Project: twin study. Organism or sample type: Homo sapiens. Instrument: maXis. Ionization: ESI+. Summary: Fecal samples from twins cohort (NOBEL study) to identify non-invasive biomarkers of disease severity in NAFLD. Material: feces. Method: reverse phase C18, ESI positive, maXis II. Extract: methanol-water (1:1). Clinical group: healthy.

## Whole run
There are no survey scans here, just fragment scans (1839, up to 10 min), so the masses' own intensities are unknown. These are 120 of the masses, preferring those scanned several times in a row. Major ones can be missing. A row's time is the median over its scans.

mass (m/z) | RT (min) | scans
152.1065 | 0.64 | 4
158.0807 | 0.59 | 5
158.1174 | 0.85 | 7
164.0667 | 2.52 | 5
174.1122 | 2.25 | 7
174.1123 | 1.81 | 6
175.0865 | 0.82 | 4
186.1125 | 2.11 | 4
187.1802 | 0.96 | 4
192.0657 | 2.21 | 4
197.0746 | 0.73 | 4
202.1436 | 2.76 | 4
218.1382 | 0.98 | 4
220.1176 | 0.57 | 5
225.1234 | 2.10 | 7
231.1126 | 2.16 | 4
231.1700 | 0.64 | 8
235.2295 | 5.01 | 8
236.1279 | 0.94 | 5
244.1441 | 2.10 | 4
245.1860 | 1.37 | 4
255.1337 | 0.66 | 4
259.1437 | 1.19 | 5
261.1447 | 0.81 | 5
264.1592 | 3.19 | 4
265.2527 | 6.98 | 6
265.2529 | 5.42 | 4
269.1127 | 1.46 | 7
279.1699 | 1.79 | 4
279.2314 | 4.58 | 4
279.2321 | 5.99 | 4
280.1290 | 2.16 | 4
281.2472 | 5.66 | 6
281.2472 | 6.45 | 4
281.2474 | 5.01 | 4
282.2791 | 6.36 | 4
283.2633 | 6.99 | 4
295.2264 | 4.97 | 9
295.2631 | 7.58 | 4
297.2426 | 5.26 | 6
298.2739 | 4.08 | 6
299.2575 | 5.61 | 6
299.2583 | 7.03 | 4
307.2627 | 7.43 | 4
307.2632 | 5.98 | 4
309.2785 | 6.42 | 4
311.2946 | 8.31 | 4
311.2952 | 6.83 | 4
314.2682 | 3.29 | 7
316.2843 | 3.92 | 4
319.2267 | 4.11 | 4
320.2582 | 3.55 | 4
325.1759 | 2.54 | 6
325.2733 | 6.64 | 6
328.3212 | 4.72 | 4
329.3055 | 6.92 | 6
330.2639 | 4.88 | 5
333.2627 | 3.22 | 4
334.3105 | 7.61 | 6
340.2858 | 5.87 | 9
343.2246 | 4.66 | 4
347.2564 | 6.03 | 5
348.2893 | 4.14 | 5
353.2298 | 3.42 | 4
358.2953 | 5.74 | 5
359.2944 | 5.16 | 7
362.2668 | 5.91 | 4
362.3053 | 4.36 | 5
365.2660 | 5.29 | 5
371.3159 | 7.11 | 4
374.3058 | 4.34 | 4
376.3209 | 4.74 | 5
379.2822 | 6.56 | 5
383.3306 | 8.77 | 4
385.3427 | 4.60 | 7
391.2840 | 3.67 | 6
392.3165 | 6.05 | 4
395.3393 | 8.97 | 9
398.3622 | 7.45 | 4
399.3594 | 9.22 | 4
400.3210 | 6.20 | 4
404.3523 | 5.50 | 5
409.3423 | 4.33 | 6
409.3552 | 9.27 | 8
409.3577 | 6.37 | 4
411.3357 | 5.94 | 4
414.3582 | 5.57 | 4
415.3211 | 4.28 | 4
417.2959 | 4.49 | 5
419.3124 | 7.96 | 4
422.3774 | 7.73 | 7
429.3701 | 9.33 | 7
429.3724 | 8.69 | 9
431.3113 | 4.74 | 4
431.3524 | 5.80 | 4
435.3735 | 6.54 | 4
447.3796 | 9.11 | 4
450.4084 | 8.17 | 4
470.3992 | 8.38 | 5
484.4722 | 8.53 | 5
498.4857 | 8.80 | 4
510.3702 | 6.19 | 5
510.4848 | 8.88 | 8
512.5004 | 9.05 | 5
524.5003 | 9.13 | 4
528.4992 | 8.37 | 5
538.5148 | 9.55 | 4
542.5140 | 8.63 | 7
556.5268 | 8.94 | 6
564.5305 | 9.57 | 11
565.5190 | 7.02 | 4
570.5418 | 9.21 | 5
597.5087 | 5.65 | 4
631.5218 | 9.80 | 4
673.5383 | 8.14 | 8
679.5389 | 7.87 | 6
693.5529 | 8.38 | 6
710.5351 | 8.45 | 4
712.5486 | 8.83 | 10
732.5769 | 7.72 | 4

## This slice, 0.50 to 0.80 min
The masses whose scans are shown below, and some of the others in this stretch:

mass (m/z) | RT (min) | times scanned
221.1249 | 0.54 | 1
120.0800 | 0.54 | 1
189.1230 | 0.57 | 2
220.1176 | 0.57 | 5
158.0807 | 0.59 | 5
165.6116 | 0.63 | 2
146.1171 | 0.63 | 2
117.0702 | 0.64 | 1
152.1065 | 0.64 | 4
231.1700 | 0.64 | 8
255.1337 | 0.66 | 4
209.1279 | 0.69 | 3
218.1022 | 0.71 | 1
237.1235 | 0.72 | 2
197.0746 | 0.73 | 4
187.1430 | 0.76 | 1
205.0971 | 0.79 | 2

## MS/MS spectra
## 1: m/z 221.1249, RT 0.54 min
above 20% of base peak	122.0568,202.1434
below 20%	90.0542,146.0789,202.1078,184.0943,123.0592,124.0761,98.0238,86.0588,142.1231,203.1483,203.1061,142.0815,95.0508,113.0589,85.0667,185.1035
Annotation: The ion is C10H18N2NaO2+. Estimated probability 0.92.
Fragment ions:
- 86.0588 = C4H8NO+
- 90.0542 = C3H8NO2+
- 98.0238 = C4H4NO2+
- 122.0568 = C5H9NNaO+ (C5H9NO lost)
- 124.0761 = C7H10NO+ (C3H8NNaO lost)

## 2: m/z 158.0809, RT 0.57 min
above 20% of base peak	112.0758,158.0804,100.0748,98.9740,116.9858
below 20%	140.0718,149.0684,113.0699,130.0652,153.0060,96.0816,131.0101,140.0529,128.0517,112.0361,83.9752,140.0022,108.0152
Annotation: The ion is C7H12NO3+. Estimated probability 1.00.
Fragment ions:
- 96.0816 = C6H10N+ (CH2O3 lost)
- 100.0748 = C5H10NO+ (C2H2O2 lost)
- 112.0758 = C6H10NO+ (CH2O2 lost)
- 158.0804 = C7H12NO3+ (precursor)

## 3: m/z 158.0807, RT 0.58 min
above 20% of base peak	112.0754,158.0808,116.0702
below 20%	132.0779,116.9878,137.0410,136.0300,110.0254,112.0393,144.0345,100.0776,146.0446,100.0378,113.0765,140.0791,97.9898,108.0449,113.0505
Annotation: The ion is C7H12NO3+. Estimated probability 1.00.
Fragment ions:
- 108.0449 = C6H6NO+
- 112.0393 = C5H6NO2+ (C2H6O lost)
- 112.0754 = C6H10NO+ (CH2O2 lost)
- 116.0702 = C5H10NO2+ (C2H2O lost)
- 158.0808 = C7H12NO3+ (precursor)

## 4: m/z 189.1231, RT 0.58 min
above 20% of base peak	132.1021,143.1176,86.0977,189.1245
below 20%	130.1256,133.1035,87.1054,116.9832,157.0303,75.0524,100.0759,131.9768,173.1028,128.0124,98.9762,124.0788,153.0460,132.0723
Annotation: C8H17N2O3+; most likely C8H16N2O3 as [M+H]+. No structure assigned. Estimated probability 0.93. Class: Carboxylic acids and derivatives. A better scan would help confirm this.
Fragment ions:
- 100.0759 = C5H10NO+ (C3H7NO2 lost)
- 132.1021 = C6H14NO2+ (C2H3NO lost)
- 143.1176 = C7H15N2O+ (CH2O2 lost)
- 189.1245 = C8H17N2O3+ (precursor)
Chance of each structure for C8H16N2O3 [M+H]+:
- Gly-Ile, CCC(C)C(NC(=O)CN)C(=O)O 0.15
- other 0.85

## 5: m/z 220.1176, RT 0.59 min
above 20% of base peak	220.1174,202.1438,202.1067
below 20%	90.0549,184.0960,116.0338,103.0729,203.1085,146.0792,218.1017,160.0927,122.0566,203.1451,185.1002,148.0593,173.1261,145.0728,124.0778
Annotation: The ion is C9H18NO5+. A better scan would help confirm this. Estimated probability 0.98.
Fragment ions:
- 90.0549 = C3H8NO2+
- 116.0338 = C4H6NO3+
- 184.0960 = C9H14NO3+ (2 H2O lost)
- 202.1067 = C9H16NO4+ (H2O lost)
- 220.1174 = C9H18NO5+ (precursor)

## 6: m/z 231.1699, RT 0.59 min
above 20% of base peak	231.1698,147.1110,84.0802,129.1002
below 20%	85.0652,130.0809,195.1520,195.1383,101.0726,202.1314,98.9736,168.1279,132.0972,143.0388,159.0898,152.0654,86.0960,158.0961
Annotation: C11H23N2O3+; most likely C11H22N2O3 as [M+H]+. No structure assigned.

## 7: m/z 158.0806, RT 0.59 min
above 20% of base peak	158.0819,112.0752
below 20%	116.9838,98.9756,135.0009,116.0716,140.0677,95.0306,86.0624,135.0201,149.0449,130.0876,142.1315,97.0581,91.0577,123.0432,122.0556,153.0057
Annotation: C7H12NO3+; most likely C7H11NO3 as [M+H]+. No structure assigned. Estimated probability 0.84.
Fragment ions:
- 112.0752 = C6H10NO+ (CH2O2 lost)
- 123.0432 = C7H7O2+ (H2O + NH3 lost)
- 158.0819 = C7H12NO3+ (precursor)

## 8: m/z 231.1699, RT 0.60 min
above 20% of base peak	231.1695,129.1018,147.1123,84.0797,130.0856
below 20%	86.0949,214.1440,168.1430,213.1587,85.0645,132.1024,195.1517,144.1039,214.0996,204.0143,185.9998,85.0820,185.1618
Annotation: C11H23N2O3+; most likely C11H22N2O3 as [M+H]+. No structure assigned. Estimated probability 0.95. Class: Carboxylic acids and derivatives.
Fragment ions:
- 84.0797 = C5H10N+
- 85.0645 = C5H9O+
- 129.1018 = C6H13N2O+
- 130.0856 = C6H12NO2+
- 132.1024 = C6H14NO2+ (C5H9NO lost)
- 147.1123 = C6H15N2O2+ (C5H8O lost)
- 213.1587 = C11H21N2O2+ (H2O lost)
- 214.1440 = C11H20NO3+ (NH3 lost)
- 231.1695 = C11H23N2O3+ (precursor)
Chance of each structure for C11H22N2O3 [M+H]+:
- 6-amino-2-(3-methylbutanoylamino)hexanoic acid, CC(C)CC(=O)NC(CCCCN)C(=O)O 0.12
- Lys-C5:0, CCCCC(=O)NC(CCCCN)C(=O)O (in silico) 0.12
- 2-amino-6-(pentanoylamino)hexanoic acid, CCCCC(=O)NCCCCC(N)C(=O)O (in silico) 0.03
- other 0.73

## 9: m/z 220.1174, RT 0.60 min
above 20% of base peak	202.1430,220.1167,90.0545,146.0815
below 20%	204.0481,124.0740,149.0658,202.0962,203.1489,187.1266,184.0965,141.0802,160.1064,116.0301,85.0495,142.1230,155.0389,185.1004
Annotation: Ion formula probably C9H18NO5+.

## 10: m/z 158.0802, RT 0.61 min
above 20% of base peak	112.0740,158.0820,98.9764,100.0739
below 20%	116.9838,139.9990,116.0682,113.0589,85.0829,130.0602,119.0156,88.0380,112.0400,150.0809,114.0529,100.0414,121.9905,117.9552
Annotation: The ion is C7H12NO3+. A better scan would help confirm this.

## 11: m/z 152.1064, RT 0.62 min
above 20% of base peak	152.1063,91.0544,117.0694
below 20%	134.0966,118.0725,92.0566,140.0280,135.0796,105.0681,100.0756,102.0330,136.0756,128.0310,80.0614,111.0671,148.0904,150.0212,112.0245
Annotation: The ion is C9H14NO+. Estimated probability 1.00. Class: Benzene and substituted derivatives.
Fragment ions:
- 91.0544 = C7H7+ (C2H7NO lost)
- 117.0694 = C9H9+ (H2O + NH3 lost)
- 134.0966 = C9H12N+ (H2O lost)
- 152.1063 = C9H14NO+ (precursor)

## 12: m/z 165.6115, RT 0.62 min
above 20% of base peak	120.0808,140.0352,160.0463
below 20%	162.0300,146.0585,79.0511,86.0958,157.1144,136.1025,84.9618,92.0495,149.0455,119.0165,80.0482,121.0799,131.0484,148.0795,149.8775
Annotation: No annotation.

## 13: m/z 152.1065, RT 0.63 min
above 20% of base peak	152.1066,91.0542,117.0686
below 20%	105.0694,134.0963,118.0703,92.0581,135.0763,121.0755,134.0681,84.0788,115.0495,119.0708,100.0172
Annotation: The ion is C9H14NO+. Estimated probability 1.00.
Fragment ions:
- 91.0542 = C7H7+ (C2H7NO lost)
- 105.0694 = C8H9+ (CH5NO lost)
- 117.0686 = C9H9+ (H2O + NH3 lost)
- 134.0963 = C9H12N+ (H2O lost)
- 152.1066 = C9H14NO+ (precursor)

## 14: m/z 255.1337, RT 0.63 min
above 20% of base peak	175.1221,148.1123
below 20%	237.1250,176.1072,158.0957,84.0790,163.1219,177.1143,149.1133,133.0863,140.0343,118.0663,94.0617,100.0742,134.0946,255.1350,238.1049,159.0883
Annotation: [M+H]+ of C12H18N2O4; best candidate, uncertain: pyrraline, NC(CCCCn1c(C=O)ccc1CO)C(=O)O. Estimated probability 0.61. Class: Carboxylic acids and derivatives.
Fragment ions:
- 133.0863 = C6H13O3+
- 140.0343 = C6H6NO3+
- 148.1123 = C10H14N+
- 158.0957 = C11H12N+
- 163.1219 = C10H15N2+ (C2H4O4 lost)
- 175.1221 = C11H15N2+ (CH4O4 lost)
- 176.1072 = C11H14NO+ (CH5NO3 lost)
- 255.1350 = C12H19N2O4+ (precursor)
Chance of each structure for C12H18N2O4 [M+H]+:
- pyrraline, NC(CCCCn1c(C=O)ccc1CO)C(=O)O 0.61
- NCCCCC(C(=O)O)n1c(C=O)ccc1CO (in silico) 0.03
- other 0.36

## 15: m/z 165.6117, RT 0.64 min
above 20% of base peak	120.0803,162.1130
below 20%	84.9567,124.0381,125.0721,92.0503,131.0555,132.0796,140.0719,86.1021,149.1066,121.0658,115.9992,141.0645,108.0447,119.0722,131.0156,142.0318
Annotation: Unknown.

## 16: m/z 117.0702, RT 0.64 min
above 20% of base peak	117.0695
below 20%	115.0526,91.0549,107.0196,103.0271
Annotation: The ion is C9H9+. Possibly formed in the source.

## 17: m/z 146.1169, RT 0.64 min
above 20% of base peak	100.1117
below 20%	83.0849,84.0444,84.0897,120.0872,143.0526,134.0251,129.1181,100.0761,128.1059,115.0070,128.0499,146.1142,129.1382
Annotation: The ion is C7H16NO2+. Estimated probability 1.00. Class: Carboxylic acids and derivatives.
Fragment ions:
- 83.0849 = C6H11+ (CH5NO2 lost)
- 84.0444 = C4H6NO+
- 100.0761 = C5H10NO+ (C2H6O lost)
- 100.1117 = C6H14N+ (CH2O2 lost)
- 128.1059 = C7H14NO+ (H2O lost)

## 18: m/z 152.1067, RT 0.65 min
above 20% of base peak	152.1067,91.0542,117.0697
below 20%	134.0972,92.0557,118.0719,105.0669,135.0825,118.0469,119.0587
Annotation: The ion is C9H14NO+. Estimated probability 1.00. Class: Benzene and substituted derivatives.
Fragment ions:
- 91.0542 = C7H7+ (C2H7NO lost)
- 117.0697 = C9H9+ (H2O + NH3 lost)
- 134.0972 = C9H12N+ (H2O lost)
- 152.1067 = C9H14NO+ (precursor)

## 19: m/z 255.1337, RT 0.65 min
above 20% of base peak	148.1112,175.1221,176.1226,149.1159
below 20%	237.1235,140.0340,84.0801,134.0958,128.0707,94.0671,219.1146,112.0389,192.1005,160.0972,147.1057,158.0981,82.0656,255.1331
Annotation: [M+H]+ of C12H18N2O4; best candidate, uncertain: pyrraline, NC(CCCCn1c(C=O)ccc1CO)C(=O)O. Estimated probability 0.55.
Fragment ions:
- 82.0656 = C5H8N+
- 84.0801 = C5H10N+
- 112.0389 = C5H6NO2+
- 128.0707 = C6H10NO2+
- 134.0958 = C9H12N+
- 140.0340 = C6H6NO3+
- 148.1112 = C10H14N+
- 160.0972 = C7H14NO3+ (C5H5NO lost)
- 175.1221 = C11H15N2+ (CH4O4 lost)
- 192.1005 = C11H14NO2+ (CH5NO2 lost)
- 237.1235 = C12H17N2O3+ (H2O lost)
- 255.1331 = C12H19N2O4+ (precursor)
Chance of each structure for C12H18N2O4 [M+H]+:
- pyrraline, NC(CCCCn1c(C=O)ccc1CO)C(=O)O 0.55
- other 0.45

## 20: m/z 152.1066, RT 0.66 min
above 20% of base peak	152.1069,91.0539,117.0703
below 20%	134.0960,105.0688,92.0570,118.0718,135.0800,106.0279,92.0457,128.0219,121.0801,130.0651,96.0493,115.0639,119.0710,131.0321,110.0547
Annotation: [M+H]+ of C9H13NO, probably Phenylalaninol, NC(CO)Cc1ccccc1. Estimated probability 0.75. Class: Benzene and substituted derivatives.
Fragment ions:
- 91.0539 = C7H7+ benzyl/tropylium
- 105.0688 = C8H9+ (CH5NO lost)
- 117.0703 = C9H9+ (H2O + NH3 lost)
- 134.0960 = C9H12N+ (H2O lost)
- 152.1069 = C9H14NO+ (precursor)
Chance of each structure for C9H13NO [M+H]+:
- Phenylalaninol, NC(CO)Cc1ccccc1 0.75
- other 0.25

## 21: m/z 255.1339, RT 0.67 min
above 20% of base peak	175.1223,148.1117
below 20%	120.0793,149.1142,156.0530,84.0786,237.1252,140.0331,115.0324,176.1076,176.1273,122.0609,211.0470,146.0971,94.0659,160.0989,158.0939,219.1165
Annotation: [M+H]+ of C12H18N2O4; best candidate, uncertain: pyrraline, NC(CCCCn1c(C=O)ccc1CO)C(=O)O. Estimated probability 0.67. Class: Carboxylic acids and derivatives.
Fragment ions:
- 94.0659 = C6H8N+
- 122.0609 = C7H8NO+
- 140.0331 = C6H6NO3+
- 146.0971 = C10H12N+
- 148.1117 = C10H14N+
- 156.0530 = C6H8N2O3+•
- 175.1223 = C11H15N2+ (CH4O4 lost)
- 176.1076 = C11H14NO+ (CH5NO3 lost)
Chance of each structure for C12H18N2O4 [M+H]+:
- pyrraline, NC(CCCCn1c(C=O)ccc1CO)C(=O)O 0.67
- NC(CCCCc1cc(CO)[nH]c1C=O)C(=O)O 0.04
- other 0.29

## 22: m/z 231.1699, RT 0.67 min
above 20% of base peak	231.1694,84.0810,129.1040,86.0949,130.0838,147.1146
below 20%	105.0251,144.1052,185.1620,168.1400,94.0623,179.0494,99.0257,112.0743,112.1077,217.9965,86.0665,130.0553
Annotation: C11H23N2O3+; most likely C11H22N2O3 as [M+H]+. No structure assigned.

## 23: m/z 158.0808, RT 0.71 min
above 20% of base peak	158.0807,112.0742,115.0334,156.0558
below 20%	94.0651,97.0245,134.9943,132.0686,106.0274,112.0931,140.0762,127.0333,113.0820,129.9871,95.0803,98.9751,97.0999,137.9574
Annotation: The ion is C7H12NO3+.

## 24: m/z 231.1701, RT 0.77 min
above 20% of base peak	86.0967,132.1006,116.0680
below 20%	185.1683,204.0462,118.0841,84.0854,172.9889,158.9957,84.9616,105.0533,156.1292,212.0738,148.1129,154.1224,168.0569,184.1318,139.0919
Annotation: C11H23N2O3+; most likely C11H22N2O3 as [M+H]+. No structure assigned.

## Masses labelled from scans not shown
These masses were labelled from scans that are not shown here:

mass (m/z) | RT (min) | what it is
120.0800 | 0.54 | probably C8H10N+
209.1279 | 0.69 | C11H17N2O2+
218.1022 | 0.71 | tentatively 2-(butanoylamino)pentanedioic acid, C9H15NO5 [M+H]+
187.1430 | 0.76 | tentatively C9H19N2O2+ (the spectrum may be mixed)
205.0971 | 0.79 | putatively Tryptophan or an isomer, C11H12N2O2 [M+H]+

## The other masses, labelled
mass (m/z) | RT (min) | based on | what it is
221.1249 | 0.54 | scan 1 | C10H18N2NaO2+
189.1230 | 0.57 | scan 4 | probably C8H16N2O3 [M+H]+
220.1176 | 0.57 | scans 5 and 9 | probably C9H18NO5+
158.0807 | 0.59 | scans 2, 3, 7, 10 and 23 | probably C7H11NO3 [M+H]+
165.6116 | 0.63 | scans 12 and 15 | not assigned
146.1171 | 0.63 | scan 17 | C7H16NO2+
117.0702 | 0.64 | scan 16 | probably C9H9+
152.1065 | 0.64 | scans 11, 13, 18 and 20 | likely Phenylalaninol, C9H13NO [M+H]+
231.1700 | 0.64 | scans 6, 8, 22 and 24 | probably C11H22N2O3 [M+H]+
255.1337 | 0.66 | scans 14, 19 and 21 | tentatively pyrraline, C12H18N2O4 [M+H]+
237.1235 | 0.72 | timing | probably [M+H-H2O]+ of the molecule that gives 255.1337 (tentatively pyrraline)
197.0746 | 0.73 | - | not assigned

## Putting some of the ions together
- At 0.66 min, 2 masses probably come from one molecule, tentatively pyrraline (C12H18N2O4): 255.1337 [M+H]+ and 237.1235 [M+H-H2O]+.